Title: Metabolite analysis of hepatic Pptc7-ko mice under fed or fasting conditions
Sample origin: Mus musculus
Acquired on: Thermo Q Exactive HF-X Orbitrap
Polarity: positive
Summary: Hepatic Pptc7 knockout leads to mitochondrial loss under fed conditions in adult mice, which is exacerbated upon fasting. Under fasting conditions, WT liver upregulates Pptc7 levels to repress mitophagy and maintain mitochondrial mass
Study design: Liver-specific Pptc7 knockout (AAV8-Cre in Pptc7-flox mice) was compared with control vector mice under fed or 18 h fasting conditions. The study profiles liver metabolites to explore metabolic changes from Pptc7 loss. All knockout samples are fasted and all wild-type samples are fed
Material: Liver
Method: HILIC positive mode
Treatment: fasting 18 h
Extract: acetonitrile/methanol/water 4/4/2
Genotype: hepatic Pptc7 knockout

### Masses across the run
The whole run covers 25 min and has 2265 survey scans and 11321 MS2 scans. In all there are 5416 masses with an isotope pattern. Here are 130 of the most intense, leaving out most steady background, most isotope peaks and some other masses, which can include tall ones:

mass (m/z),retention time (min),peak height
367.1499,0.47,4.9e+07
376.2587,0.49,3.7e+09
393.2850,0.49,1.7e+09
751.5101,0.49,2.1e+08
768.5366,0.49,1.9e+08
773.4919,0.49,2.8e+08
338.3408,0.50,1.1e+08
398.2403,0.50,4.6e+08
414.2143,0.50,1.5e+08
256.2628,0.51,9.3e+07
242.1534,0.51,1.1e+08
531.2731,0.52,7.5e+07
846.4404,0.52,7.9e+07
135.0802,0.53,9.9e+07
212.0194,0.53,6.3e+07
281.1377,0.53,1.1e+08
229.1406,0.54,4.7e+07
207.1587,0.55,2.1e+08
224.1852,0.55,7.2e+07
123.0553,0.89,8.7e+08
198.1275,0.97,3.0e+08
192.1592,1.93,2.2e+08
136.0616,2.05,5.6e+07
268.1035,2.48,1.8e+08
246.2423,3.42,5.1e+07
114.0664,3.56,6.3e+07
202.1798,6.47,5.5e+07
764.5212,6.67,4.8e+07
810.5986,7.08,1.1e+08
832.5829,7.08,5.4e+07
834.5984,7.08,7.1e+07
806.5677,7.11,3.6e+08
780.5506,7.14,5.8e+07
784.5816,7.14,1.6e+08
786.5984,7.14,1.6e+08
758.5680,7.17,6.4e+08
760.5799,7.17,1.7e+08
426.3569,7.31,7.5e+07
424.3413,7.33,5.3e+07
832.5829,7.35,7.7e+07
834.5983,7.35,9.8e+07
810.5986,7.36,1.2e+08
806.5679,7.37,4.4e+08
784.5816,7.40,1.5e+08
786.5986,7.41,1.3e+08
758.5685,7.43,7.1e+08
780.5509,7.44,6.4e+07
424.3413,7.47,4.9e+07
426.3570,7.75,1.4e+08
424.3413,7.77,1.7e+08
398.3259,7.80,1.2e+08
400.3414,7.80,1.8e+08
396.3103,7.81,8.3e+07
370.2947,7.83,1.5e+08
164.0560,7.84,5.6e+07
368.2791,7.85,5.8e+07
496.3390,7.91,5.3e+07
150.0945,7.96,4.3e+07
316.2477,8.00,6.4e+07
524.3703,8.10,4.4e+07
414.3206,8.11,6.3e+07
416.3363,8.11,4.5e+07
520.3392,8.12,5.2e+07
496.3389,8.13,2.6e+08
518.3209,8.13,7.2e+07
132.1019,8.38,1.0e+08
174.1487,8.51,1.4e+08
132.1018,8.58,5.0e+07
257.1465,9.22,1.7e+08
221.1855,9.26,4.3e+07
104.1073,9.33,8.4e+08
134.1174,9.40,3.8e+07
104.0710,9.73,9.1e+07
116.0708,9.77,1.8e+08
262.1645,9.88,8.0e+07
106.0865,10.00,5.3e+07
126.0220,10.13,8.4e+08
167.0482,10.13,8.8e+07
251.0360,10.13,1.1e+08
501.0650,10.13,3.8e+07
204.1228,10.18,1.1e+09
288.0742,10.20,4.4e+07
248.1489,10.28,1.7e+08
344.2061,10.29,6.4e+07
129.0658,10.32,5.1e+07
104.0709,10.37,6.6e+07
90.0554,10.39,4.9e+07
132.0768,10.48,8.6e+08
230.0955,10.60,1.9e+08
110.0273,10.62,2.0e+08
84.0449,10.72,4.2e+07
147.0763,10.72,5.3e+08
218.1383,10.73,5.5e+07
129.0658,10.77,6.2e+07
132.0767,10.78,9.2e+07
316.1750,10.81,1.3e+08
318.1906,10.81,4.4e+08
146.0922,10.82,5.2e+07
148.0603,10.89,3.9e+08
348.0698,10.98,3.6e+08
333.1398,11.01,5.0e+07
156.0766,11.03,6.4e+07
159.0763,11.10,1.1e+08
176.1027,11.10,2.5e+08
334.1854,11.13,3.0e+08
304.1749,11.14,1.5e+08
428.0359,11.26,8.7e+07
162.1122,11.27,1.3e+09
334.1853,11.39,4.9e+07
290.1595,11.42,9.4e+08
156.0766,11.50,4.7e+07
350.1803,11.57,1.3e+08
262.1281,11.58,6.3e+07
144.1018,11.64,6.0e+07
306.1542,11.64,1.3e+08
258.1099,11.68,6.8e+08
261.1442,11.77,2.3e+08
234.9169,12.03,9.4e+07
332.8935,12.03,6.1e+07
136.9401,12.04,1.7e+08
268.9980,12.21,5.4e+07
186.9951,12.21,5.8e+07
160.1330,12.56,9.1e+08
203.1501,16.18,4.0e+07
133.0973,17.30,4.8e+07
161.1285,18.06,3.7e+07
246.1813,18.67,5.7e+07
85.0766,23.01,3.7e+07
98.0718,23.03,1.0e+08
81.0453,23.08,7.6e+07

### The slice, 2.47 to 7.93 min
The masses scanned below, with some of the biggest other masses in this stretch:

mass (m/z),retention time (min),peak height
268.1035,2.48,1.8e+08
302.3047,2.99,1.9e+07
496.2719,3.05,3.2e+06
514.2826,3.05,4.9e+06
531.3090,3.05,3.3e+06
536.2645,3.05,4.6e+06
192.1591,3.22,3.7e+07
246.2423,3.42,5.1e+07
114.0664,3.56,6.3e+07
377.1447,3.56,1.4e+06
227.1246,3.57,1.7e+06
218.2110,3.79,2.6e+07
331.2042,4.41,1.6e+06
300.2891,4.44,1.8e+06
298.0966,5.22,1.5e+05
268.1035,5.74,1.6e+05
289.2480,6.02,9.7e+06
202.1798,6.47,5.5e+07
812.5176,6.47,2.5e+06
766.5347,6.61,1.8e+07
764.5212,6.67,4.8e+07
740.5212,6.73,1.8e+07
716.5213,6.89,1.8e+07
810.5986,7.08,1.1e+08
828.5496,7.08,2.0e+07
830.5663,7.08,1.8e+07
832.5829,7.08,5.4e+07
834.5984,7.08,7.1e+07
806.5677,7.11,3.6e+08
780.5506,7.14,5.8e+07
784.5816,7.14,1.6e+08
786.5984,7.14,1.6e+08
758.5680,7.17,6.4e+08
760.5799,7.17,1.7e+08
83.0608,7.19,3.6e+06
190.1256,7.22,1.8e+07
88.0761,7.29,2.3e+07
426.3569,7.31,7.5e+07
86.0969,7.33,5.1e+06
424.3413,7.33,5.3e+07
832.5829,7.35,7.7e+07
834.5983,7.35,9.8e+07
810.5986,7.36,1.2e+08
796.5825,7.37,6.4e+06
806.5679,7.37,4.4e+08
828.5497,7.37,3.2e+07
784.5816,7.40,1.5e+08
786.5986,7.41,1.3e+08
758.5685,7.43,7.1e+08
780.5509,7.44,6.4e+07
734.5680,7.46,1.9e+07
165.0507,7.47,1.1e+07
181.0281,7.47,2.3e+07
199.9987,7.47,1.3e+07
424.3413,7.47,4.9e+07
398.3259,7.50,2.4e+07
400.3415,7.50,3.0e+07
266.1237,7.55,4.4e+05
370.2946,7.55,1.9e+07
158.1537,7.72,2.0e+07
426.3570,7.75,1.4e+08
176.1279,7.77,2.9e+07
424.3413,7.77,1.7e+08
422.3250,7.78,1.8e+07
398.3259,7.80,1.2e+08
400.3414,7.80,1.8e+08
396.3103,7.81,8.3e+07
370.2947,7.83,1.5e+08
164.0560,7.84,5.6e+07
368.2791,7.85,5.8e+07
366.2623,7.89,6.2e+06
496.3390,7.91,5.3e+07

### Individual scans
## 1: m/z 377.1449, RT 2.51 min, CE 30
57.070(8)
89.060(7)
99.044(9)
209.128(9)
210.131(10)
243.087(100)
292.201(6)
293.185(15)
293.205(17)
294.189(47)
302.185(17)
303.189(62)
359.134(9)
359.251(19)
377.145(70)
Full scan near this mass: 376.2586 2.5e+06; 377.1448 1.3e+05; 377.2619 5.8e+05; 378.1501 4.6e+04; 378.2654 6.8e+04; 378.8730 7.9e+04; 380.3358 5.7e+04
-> Tentative composition C17H21N4O6+. The call may need more than this one scan. The spectrum may be mixed.

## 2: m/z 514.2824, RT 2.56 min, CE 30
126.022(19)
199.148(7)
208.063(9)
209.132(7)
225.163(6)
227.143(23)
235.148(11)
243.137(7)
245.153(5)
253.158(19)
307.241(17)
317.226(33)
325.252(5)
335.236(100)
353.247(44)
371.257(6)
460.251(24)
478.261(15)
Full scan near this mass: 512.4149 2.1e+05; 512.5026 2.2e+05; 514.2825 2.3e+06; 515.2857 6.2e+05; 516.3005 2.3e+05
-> [M+H]+ of C26H43NO7S; best candidate, uncertain: 7-oxo-taurodeoxycholate, CC(CCC(=O)NCCS(=O)(=O)O)C1CCC2C3C(=O)CC4CC(O)CCC4(C)C3CC(O)C12C. Estimated probability 0.53. Class: Steroids and steroid derivatives.
Peak assignments: m/z 478.261 C26H40NO5S+ (2 H2O lost); m/z 460.251 C26H38NO4S+ (3 H2O lost); m/z 353.247 C24H33O2+; m/z 335.236 C24H31O+; m/z 325.252 C23H33O+; m/z 317.226 C24H29+; m/z 307.241 C23H31+; m/z 253.158 C18H21O+; m/z 245.153 C16H21O2+; m/z 243.137 C16H19O2+; m/z 235.148 C18H19+; m/z 227.143 C16H19O+; m/z 225.163 C17H21+; m/z 209.132 C16H17+; m/z 208.063 C7H14NO4S+; m/z 199.148 C15H19+; m/z 126.022 C2H8NO3S+
Possible structures for C26H43NO7S [M+H]+ (probability): 7-oxo-taurodeoxycholate, CC(CCC(=O)NCCS(=O)(=O)O)C1CCC2C3C(=O)CC4CC(O)CCC4(C)C3CC(O)C12C 0.53; other 0.47

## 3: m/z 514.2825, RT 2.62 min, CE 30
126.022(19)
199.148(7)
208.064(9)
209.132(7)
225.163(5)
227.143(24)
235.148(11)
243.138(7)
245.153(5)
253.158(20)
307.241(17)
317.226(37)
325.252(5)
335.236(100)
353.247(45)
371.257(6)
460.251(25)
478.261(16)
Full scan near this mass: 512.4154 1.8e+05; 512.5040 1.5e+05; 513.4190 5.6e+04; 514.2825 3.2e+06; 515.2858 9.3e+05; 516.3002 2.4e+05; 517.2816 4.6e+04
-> [M+H]+ of C26H43NO7S; best candidate, uncertain: 7-oxo-taurodeoxycholate, CC(CCC(=O)NCCS(=O)(=O)O)C1CCC2C3C(=O)CC4CC(O)CCC4(C)C3CC(O)C12C. Estimated probability 0.69. Class: Steroids and steroid derivatives.
Peak assignments: m/z 478.261 C26H40NO5S+ (2 H2O lost); m/z 460.251 C26H38NO4S+ (3 H2O lost); m/z 371.257 C24H35O3+; m/z 353.247 C24H33O2+; m/z 335.236 C24H31O+; m/z 317.226 C24H29+; m/z 307.241 C23H31+; m/z 253.158 C18H21O+; m/z 245.153 C16H21O2+; m/z 243.138 C16H19O2+; m/z 235.148 C18H19+; m/z 227.143 C16H19O+; m/z 225.163 C17H21+; m/z 209.132 C16H17+; m/z 208.064 C7H14NO4S+; m/z 199.148 C15H19+; m/z 126.022 C2H8NO3S+
Possible structures for C26H43NO7S [M+H]+ (probability): 7-oxo-taurodeoxycholate, CC(CCC(=O)NCCS(=O)(=O)O)C1CCC2C3C(=O)CC4CC(O)CCC4(C)C3CC(O)C12C 0.69; other 0.31

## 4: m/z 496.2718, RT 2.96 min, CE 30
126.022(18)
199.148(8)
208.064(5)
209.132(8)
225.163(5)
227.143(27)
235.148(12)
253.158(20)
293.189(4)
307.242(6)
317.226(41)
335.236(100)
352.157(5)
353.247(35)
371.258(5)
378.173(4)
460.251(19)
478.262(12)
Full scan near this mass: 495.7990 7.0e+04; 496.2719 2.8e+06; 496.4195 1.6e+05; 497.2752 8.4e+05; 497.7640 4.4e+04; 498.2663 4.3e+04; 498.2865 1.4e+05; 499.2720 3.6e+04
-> This mass peaks at the same time as that of scan 2, and the two masses fit one molecule, C26H43NO7S, as [M+H]+ there and [M+H-H2O]+ here. The ion is then C26H42NO6S+.
Peak assignments: m/z 478.262 C26H40NO5S+ (H2O lost); m/z 460.251 C26H38NO4S+ (2 H2O lost); m/z 371.258 C24H35O3+; m/z 353.247 C24H33O2+; m/z 352.157 C18H26NO4S+; m/z 335.236 C24H31O+; m/z 317.226 C24H29+; m/z 307.242 C23H31+; m/z 253.158 C18H21O+; m/z 235.148 C18H19+; m/z 227.143 C16H19O+; m/z 225.163 C17H21+; m/z 209.132 C16H17+; m/z 208.064 C7H14NO4S+; m/z 199.148 C15H19+; m/z 126.022 C2H8NO3S+

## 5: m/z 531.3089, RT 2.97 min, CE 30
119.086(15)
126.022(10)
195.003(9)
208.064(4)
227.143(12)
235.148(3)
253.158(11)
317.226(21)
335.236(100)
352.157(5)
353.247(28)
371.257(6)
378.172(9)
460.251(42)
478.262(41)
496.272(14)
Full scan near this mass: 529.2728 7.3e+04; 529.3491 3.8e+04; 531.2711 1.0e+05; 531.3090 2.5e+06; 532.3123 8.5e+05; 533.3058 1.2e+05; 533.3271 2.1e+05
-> This mass peaks at the same time as that of scan 2, and the two masses fit one molecule, C26H43NO7S, as [M+H]+ there and [M+NH4]+ here. That would make the ion C26H47N2O7S+.
Peak assignments: m/z 496.272 C26H42NO6S+ (H2O + NH3 lost); m/z 478.262 C26H40NO5S+ (2 H2O + NH3 lost); m/z 460.251 C26H38NO4S+; m/z 371.257 C24H35O3+; m/z 227.143 C16H19O+; m/z 126.022 C2H8NO3S+; m/z 119.086 C9H11+
Possible structures for C26H43NO7S [M+NH4]+ (probability): 7-oxo-taurodeoxycholate, CC(CCC(=O)NCCS(=O)(=O)O)C1CCC2C3C(=O)CC4CC(O)CCC4(C)C3CC(O)C12C 0.44; other 0.56

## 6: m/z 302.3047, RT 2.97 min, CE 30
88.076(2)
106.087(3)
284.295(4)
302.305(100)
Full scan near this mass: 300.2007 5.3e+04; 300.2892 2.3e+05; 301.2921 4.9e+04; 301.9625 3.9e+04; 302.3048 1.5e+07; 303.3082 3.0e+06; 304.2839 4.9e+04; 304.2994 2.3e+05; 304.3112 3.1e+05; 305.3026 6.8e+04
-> Ion formula C18H40NO2+; adduct and structure open. Estimated probability 1.00.
Peak assignments: m/z 302.305 precursor; m/z 284.295 C18H38NO+ (H2O lost)

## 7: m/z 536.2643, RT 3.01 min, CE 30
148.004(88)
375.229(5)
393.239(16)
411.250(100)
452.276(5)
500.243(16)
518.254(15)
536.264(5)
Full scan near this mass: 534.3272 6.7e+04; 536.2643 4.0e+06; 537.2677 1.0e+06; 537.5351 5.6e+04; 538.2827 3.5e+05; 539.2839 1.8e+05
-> This mass peaks at the same time as that of scan 2, and the two masses fit one molecule, C26H43NO7S, as [M+H]+ there and [M+Na]+ here. From this scan alone: Level 2: C26H43NO7S | [M+Na]+ | CC(CCC(=O)NCCS(=O)(=O)O)C1CCC2C3C(O)CC4CC(=O)CCC4(C)C3CC(O)C12C.
Peak assignments: m/z 536.264 precursor; m/z 411.250 C24H36NaO4+

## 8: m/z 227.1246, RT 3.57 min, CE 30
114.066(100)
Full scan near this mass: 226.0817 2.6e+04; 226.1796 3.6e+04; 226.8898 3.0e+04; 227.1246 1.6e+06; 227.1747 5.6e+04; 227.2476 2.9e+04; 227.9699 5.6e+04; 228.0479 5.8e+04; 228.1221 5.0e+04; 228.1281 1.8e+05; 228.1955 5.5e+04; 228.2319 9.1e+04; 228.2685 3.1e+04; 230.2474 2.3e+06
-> Ion formula C8H15N6O2+; adduct and structure open. Estimated probability 0.96.
Peak assignments: m/z 114.066 C4H8N3O+

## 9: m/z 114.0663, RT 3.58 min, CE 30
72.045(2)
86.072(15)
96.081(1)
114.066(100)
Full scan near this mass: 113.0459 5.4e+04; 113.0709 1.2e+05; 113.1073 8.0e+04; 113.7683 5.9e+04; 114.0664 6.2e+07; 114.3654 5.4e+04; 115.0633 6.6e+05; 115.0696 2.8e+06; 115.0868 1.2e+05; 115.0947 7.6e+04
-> Ion formula C4H8N3O+; adduct and structure open. Possibly formed in the source. Estimated probability 0.92.
Peak assignments: m/z 114.066 precursor; m/z 86.072 C3H8N3+ (CO lost); m/z 72.045 C3H6NO+ (CH2N2 lost)

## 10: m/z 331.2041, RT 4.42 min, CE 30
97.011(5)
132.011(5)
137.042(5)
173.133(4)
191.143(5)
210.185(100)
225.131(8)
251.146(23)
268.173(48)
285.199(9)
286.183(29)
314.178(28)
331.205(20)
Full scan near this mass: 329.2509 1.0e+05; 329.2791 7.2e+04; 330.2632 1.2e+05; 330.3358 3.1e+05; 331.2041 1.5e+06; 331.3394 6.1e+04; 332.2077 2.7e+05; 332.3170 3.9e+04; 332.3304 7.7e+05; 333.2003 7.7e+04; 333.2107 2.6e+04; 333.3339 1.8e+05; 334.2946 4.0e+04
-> Ion formula C16H31N2O3S+; adduct and structure open. Estimated probability 0.96. Class: Carboxylic acids and derivatives.
Peak assignments: m/z 331.205 precursor; m/z 314.178 C16H28NO3S+ (NH3 lost); m/z 286.183 C15H28NO2S+ (CH3NO lost); m/z 285.199 C15H29N2OS+ (CH2O2 lost); m/z 268.173 C15H26NOS+ (CH5NO2 lost); m/z 251.146 C15H23OS+; m/z 225.131 C13H21OS+; m/z 210.185 C13H24NO+; m/z 191.143 C13H19O+; m/z 173.133 C13H17+; m/z 137.042 C8H9S+; m/z 132.011 C4H6NO2S+; m/z 97.011 C5H5S+

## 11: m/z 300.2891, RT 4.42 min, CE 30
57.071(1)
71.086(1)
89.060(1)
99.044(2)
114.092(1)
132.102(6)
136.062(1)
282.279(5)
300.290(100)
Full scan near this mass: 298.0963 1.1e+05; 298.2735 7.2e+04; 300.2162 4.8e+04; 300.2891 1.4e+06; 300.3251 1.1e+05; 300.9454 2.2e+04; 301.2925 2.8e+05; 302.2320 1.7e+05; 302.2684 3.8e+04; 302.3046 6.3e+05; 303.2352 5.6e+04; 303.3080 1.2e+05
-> Ion formula C18H38NO2+; adduct and structure open. Estimated probability 1.00.
Peak assignments: m/z 300.290 precursor; m/z 282.279 C18H36NO+ (H2O lost); m/z 132.102 C6H14NO2+; m/z 114.092 C6H12NO+; m/z 99.044 C5H7O2+; m/z 71.086 C5H11+; m/z 57.071 C4H9+

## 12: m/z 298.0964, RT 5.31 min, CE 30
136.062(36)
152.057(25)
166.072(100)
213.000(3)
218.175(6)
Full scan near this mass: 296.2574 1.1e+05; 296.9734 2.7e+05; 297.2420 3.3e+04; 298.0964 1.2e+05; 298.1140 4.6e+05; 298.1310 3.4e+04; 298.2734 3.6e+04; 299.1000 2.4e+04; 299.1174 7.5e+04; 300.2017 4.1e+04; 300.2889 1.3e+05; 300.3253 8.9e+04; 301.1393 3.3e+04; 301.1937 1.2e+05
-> [M+H]+ of C11H15N5O3S; best candidate, uncertain: 5'-methylthioadenosine, CSCC1OC(n2cnc3c(N)ncnc32)C(O)C1O. Estimated probability 0.68. The spectrum may be mixed.
Peak assignments: m/z 166.072 C6H8N5O+; m/z 152.057 C5H6N5O+; m/z 136.062 C5H6N5+
Possible structures for C11H15N5O3S [M+H]+ (probability): 5'-methylthioadenosine, CSCC1OC(n2cnc3c(N)ncnc32)C(O)C1O 0.68; other 0.32

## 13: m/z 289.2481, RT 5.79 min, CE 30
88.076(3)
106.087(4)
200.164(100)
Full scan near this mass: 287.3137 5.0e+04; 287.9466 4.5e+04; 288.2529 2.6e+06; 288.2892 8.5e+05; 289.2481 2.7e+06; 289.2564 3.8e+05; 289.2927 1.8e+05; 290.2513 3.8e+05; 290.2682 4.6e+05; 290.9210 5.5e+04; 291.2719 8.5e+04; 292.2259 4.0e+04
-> Ion C15H33N2O3+; neutral C15H32N2O3, RDBE 1; structure open.
Peak assignments: m/z 200.164 C11H22NO2+ (C4H11NO lost); m/z 106.087 C4H12NO2+

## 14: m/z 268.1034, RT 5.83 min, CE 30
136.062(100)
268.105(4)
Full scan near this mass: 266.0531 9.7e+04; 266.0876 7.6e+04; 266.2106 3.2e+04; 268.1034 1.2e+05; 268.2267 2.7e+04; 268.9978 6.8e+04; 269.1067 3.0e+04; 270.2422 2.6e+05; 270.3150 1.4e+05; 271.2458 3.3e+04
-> Tentatively Adenosine, Nc1ncnc2c1ncn2C1OC(CO)C(O)C1O or a related isomer (C10H13N5O4, [M+H]+). Estimated probability 0.64. Class: Purine nucleosides.
Peak assignments: m/z 268.105 precursor; m/z 136.062 C5H6N5+
Possible structures for C10H13N5O4 [M+H]+ (probability): Adenosine, Nc1ncnc2c1ncn2C1OC(CO)C(O)C1O 0.37; other 0.63

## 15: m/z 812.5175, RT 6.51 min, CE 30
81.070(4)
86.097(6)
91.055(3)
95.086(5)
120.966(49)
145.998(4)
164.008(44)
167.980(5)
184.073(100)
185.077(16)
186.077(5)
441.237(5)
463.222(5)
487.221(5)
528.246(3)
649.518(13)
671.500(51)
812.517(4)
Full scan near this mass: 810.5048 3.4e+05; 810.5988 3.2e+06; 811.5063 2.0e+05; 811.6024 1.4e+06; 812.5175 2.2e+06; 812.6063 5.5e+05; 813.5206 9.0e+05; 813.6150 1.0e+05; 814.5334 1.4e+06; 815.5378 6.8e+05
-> Tentative composition C45H76NNaO8P+. Estimated probability 0.74. Class: Glycerophospholipids.
Peak assignments: m/z 812.517 precursor; m/z 487.221 C25H37NaO6P+; m/z 463.222 C23H37NaO6P+; m/z 441.237 C21H39NaO6P+; m/z 164.008 C2H8NNaO4P+; m/z 95.086 C7H11+; m/z 86.097 C5H12N+

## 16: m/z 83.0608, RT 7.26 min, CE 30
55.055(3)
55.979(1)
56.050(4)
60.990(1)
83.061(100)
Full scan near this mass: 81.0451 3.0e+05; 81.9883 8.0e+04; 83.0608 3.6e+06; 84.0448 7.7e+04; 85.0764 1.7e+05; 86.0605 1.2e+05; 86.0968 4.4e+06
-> Tentative composition C4H7N2+.

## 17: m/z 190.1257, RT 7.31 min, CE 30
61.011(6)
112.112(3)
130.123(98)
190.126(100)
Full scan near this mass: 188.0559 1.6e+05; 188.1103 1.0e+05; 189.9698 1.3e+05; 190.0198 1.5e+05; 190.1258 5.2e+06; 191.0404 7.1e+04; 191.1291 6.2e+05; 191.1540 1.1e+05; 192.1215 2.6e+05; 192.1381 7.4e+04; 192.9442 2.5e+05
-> Likely formula C9H19NOS ([M+H]+, ion C9H20NOS+). Estimated probability 0.81.
Peak assignments: m/z 190.126 precursor; m/z 130.123 C7H16NO+ (C2H4S lost); m/z 61.011 C2H5S+
Possible structures for C9H19NOS [M+H]+ (probability): N-(2-sulfanylethyl)heptanamide, CCCCCCC(=O)NCCS 0.05; CC(=O)CCCCCNCCS (in silico) 0.05; other 0.90

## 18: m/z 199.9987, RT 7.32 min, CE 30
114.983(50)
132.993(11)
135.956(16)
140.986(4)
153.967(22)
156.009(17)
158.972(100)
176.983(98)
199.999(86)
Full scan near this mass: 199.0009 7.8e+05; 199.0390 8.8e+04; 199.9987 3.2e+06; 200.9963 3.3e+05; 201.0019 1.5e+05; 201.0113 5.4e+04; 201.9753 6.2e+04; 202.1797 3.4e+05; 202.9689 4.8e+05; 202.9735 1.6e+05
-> Likely inorganic or metal-containing ion. Estimated probability 0.80.

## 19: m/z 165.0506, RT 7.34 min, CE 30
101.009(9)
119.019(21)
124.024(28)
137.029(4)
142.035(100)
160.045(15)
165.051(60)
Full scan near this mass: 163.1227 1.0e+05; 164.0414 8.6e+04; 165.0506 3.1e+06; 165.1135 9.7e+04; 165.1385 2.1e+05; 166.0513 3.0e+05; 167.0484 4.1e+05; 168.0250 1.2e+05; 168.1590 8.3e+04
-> Likely magnesium adduct ion: MgC6H9N2O2+. Estimated probability 0.94.

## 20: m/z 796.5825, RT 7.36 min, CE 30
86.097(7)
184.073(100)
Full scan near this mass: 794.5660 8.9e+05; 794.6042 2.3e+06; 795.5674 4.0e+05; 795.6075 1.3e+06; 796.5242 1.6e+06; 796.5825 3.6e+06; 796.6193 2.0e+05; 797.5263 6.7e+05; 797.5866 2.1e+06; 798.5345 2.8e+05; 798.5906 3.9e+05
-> Tentative composition C45H83NO8P+. Estimated probability 0.88. Class: Glycerophospholipids.
Peak assignments: m/z 184.073 C5H15NO4P+; m/z 86.097 C5H12N+

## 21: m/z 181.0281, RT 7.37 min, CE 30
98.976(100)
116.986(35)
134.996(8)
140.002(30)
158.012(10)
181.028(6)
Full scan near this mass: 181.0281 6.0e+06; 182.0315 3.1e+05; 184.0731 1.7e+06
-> Likely calcium adduct ion: CaC6H9N2O2+. Estimated probability 0.89.

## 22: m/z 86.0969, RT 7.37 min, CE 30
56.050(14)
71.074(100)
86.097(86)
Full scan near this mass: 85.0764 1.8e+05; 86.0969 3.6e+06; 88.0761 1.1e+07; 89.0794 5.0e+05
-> Tentative composition C5H12N+. Estimated probability 0.84.
Peak assignments: m/z 86.097 precursor; m/z 56.050 C3H6N+ (C2H6 lost)
Possible structures (probability): n,n,n-trimethylethenaminium, C=C[N+](C)(C)C as [M]+ 0.17; diethyl(methanidylidene)azanium, [CH-]=[N+](CC)CC as [M+H]+ 0.07; N-ethenyl-N-methylethanamine, C=CN(C)CC as [M+H]+ 0.03; other 0.73

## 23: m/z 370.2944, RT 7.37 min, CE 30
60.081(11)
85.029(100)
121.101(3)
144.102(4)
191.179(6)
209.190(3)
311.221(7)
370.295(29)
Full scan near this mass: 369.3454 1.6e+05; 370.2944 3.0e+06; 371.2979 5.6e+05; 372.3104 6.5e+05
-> Likely formula C21H40NO4 ([M]+, ion C21H40NO4+). Estimated probability 0.88. Class: Fatty Acyls.
Peak assignments: m/z 370.295 precursor; m/z 311.221 C18H31O4+ (C3H9N lost); m/z 191.179 C14H23+; m/z 85.029 C4H5O2+; m/z 60.081 C3H10N+

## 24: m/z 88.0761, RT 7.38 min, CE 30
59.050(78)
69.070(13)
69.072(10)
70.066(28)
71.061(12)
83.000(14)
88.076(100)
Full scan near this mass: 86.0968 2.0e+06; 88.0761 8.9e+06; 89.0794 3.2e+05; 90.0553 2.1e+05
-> Tentative composition C4H10NO+. Estimated probability 0.84.
Peak assignments: m/z 88.076 precursor; m/z 70.066 C4H8N+ (H2O lost); m/z 59.050 C3H7O+ (CH3N lost)

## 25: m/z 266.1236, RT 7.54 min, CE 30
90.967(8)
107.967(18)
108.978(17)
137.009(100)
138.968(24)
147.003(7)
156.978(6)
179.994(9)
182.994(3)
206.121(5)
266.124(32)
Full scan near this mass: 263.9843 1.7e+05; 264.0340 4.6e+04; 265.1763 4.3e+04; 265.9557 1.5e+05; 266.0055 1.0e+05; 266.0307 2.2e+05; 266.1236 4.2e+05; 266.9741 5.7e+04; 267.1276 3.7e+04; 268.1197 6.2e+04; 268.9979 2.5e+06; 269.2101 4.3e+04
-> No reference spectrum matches. Candidate ion formulas, none certain: C11H24NO2S2+, score 0.14. The spectrum may be mixed.

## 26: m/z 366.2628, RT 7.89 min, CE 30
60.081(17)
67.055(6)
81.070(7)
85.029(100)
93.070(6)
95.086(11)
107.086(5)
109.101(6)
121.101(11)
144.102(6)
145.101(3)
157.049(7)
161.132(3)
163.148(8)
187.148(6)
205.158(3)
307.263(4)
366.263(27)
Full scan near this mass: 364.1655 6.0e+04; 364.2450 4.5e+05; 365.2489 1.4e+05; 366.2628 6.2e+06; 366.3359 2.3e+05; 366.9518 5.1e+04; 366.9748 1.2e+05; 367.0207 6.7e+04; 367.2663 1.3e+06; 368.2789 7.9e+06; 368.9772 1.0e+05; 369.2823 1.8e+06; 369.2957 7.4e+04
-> Tentatively the lipid CAR 14:3 (C21H35NO4, [M+H]+). Estimated probability 0.68.
Peak assignments: m/z 366.263 precursor; m/z 307.263 C20H35O2+ (CHNO2 lost); m/z 187.148 C14H19+; m/z 163.148 C12H19+; m/z 157.049 C7H9O4+; m/z 144.102 C7H14NO2+; m/z 121.101 C9H13+; m/z 109.101 C8H13+; m/z 107.086 C8H11+; m/z 95.086 C7H11+; m/z 93.070 C7H9+; m/z 85.029 C4H5O2+; m/z 81.070 C6H9+; m/z 67.055 C5H7+; m/z 60.081 C3H10N+

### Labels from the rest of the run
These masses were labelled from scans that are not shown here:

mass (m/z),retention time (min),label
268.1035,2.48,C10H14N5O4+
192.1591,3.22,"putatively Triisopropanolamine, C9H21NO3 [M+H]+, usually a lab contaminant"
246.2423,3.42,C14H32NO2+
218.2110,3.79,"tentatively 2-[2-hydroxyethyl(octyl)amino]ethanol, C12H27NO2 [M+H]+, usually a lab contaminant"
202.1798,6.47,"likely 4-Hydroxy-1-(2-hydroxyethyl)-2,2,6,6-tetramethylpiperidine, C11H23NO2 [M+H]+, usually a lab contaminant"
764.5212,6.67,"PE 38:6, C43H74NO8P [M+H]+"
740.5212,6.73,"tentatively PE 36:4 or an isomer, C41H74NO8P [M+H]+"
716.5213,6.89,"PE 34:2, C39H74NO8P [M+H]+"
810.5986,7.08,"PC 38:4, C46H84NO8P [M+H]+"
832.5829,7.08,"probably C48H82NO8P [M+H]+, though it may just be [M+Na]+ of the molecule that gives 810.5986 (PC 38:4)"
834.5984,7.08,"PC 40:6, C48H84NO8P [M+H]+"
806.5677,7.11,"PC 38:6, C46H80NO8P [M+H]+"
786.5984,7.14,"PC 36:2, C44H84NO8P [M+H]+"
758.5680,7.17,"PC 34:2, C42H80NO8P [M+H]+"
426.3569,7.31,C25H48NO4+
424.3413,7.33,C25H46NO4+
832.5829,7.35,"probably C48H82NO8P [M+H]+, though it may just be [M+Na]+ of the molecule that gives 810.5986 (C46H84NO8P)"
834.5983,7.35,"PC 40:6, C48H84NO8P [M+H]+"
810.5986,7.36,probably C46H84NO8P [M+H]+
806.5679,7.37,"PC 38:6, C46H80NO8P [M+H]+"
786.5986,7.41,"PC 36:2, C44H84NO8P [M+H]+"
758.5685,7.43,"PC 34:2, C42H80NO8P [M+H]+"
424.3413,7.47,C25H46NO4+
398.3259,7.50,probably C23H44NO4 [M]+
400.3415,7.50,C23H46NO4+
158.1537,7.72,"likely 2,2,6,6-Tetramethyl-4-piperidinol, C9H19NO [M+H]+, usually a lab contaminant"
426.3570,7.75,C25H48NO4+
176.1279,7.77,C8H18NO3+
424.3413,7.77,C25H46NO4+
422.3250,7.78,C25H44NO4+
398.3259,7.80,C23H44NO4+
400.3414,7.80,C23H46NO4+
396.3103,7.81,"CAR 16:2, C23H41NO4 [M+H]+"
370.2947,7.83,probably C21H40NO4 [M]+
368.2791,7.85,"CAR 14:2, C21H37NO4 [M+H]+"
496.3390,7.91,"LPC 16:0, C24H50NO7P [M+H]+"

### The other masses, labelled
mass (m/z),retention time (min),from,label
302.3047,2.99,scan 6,C18H40NO2+
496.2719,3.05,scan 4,C26H42NO6S+
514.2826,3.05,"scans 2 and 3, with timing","tentatively 7-oxo-taurodeoxycholate, C26H43NO7S [M+H]+, though it may just be [M+H]+ of the molecule that gives 536.2645 (C26H43NO7S)"
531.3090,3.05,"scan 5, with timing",probably [M+NH4]+ of the molecule that gives 536.2645 (C26H43NO7S)
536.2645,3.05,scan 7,"putatively CC(CCC(=O)NCCS(=O)(=O)O)C1CCC2C3C(O)CC4CC(=O)CCC4(C)C3CC(O)C12C, C26H43NO7S [M+Na]+"
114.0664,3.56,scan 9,C4H8N3O+
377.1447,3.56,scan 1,tentatively C17H21N4O6+ (the spectrum may be mixed)
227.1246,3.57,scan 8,C8H15N6O2+
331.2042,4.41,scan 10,C16H31N2O3S+
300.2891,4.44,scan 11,C18H38NO2+
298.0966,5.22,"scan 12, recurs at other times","tentatively 5'-methylthioadenosine, C11H15N5O3S [M+H]+ (the spectrum may be mixed) (perhaps background, or a peak's tail)"
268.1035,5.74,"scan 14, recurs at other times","tentatively Adenosine or an isomer, C10H13N5O4 [M+H]+ (perhaps background, or a peak's tail)"
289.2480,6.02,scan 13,C15H33N2O3+
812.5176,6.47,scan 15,tentatively C45H76NNaO8P+
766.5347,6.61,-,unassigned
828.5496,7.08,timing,probably [M+Na]+ of the molecule that gives 806.5677 (PC 38:6)
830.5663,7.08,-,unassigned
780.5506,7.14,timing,probably [M+Na]+ of the molecule that gives 758.5680 (PC 34:2)
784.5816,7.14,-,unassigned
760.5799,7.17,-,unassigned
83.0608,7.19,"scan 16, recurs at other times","tentatively C4H7N2+ (perhaps background, or a peak's tail)"
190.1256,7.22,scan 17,probably C9H19NOS [M+H]+
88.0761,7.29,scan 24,tentatively C4H10NO+
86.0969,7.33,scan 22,tentatively C5H12N+
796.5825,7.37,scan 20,tentatively C45H83NO8P+
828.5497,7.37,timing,probably [M+Na]+ of the molecule that gives 806.5679 (PC 38:6)
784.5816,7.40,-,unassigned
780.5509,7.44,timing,probably [M+Na]+ of the molecule that gives 758.5685 (PC 34:2)
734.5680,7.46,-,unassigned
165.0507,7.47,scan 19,probably a magnesium adduct ion
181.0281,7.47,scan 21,probably a calcium adduct ion
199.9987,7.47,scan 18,probably an inorganic or metal-containing ion
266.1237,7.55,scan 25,unassigned
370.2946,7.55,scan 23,probably C21H40NO4 [M]+
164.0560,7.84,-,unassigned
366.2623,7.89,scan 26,"tentatively CAR 14:3, C21H35NO4 [M+H]+"

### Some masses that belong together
- At 3.05 min, 2 masses probably come from one molecule, putatively CC(CCC(=O)NCCS(=O)(=O)O)C1CCC2C3C(O)CC4CC(=O)CCC4(C)C3CC(O)C12C (C26H43NO7S): 536.2645 [M+Na]+ and 531.3090 [M+NH4]+.
- At 7.11 min, 2 masses probably come from one molecule, PC 38:6 (C46H80NO8P): 806.5677 [M+H]+ and 828.5496 [M+Na]+.
- At 7.17 min, 2 masses probably come from one molecule, PC 34:2 (C42H80NO8P): 758.5680 [M+H]+ and 780.5506 [M+Na]+.
- At 7.37 min, 2 masses probably come from one molecule, PC 38:6 (C46H80NO8P): 806.5679 [M+H]+ and 828.5497 [M+Na]+.
- At 7.43 min, 2 masses probably come from one molecule, PC 34:2 (C42H80NO8P): 758.5685 [M+H]+ and 780.5509 [M+Na]+.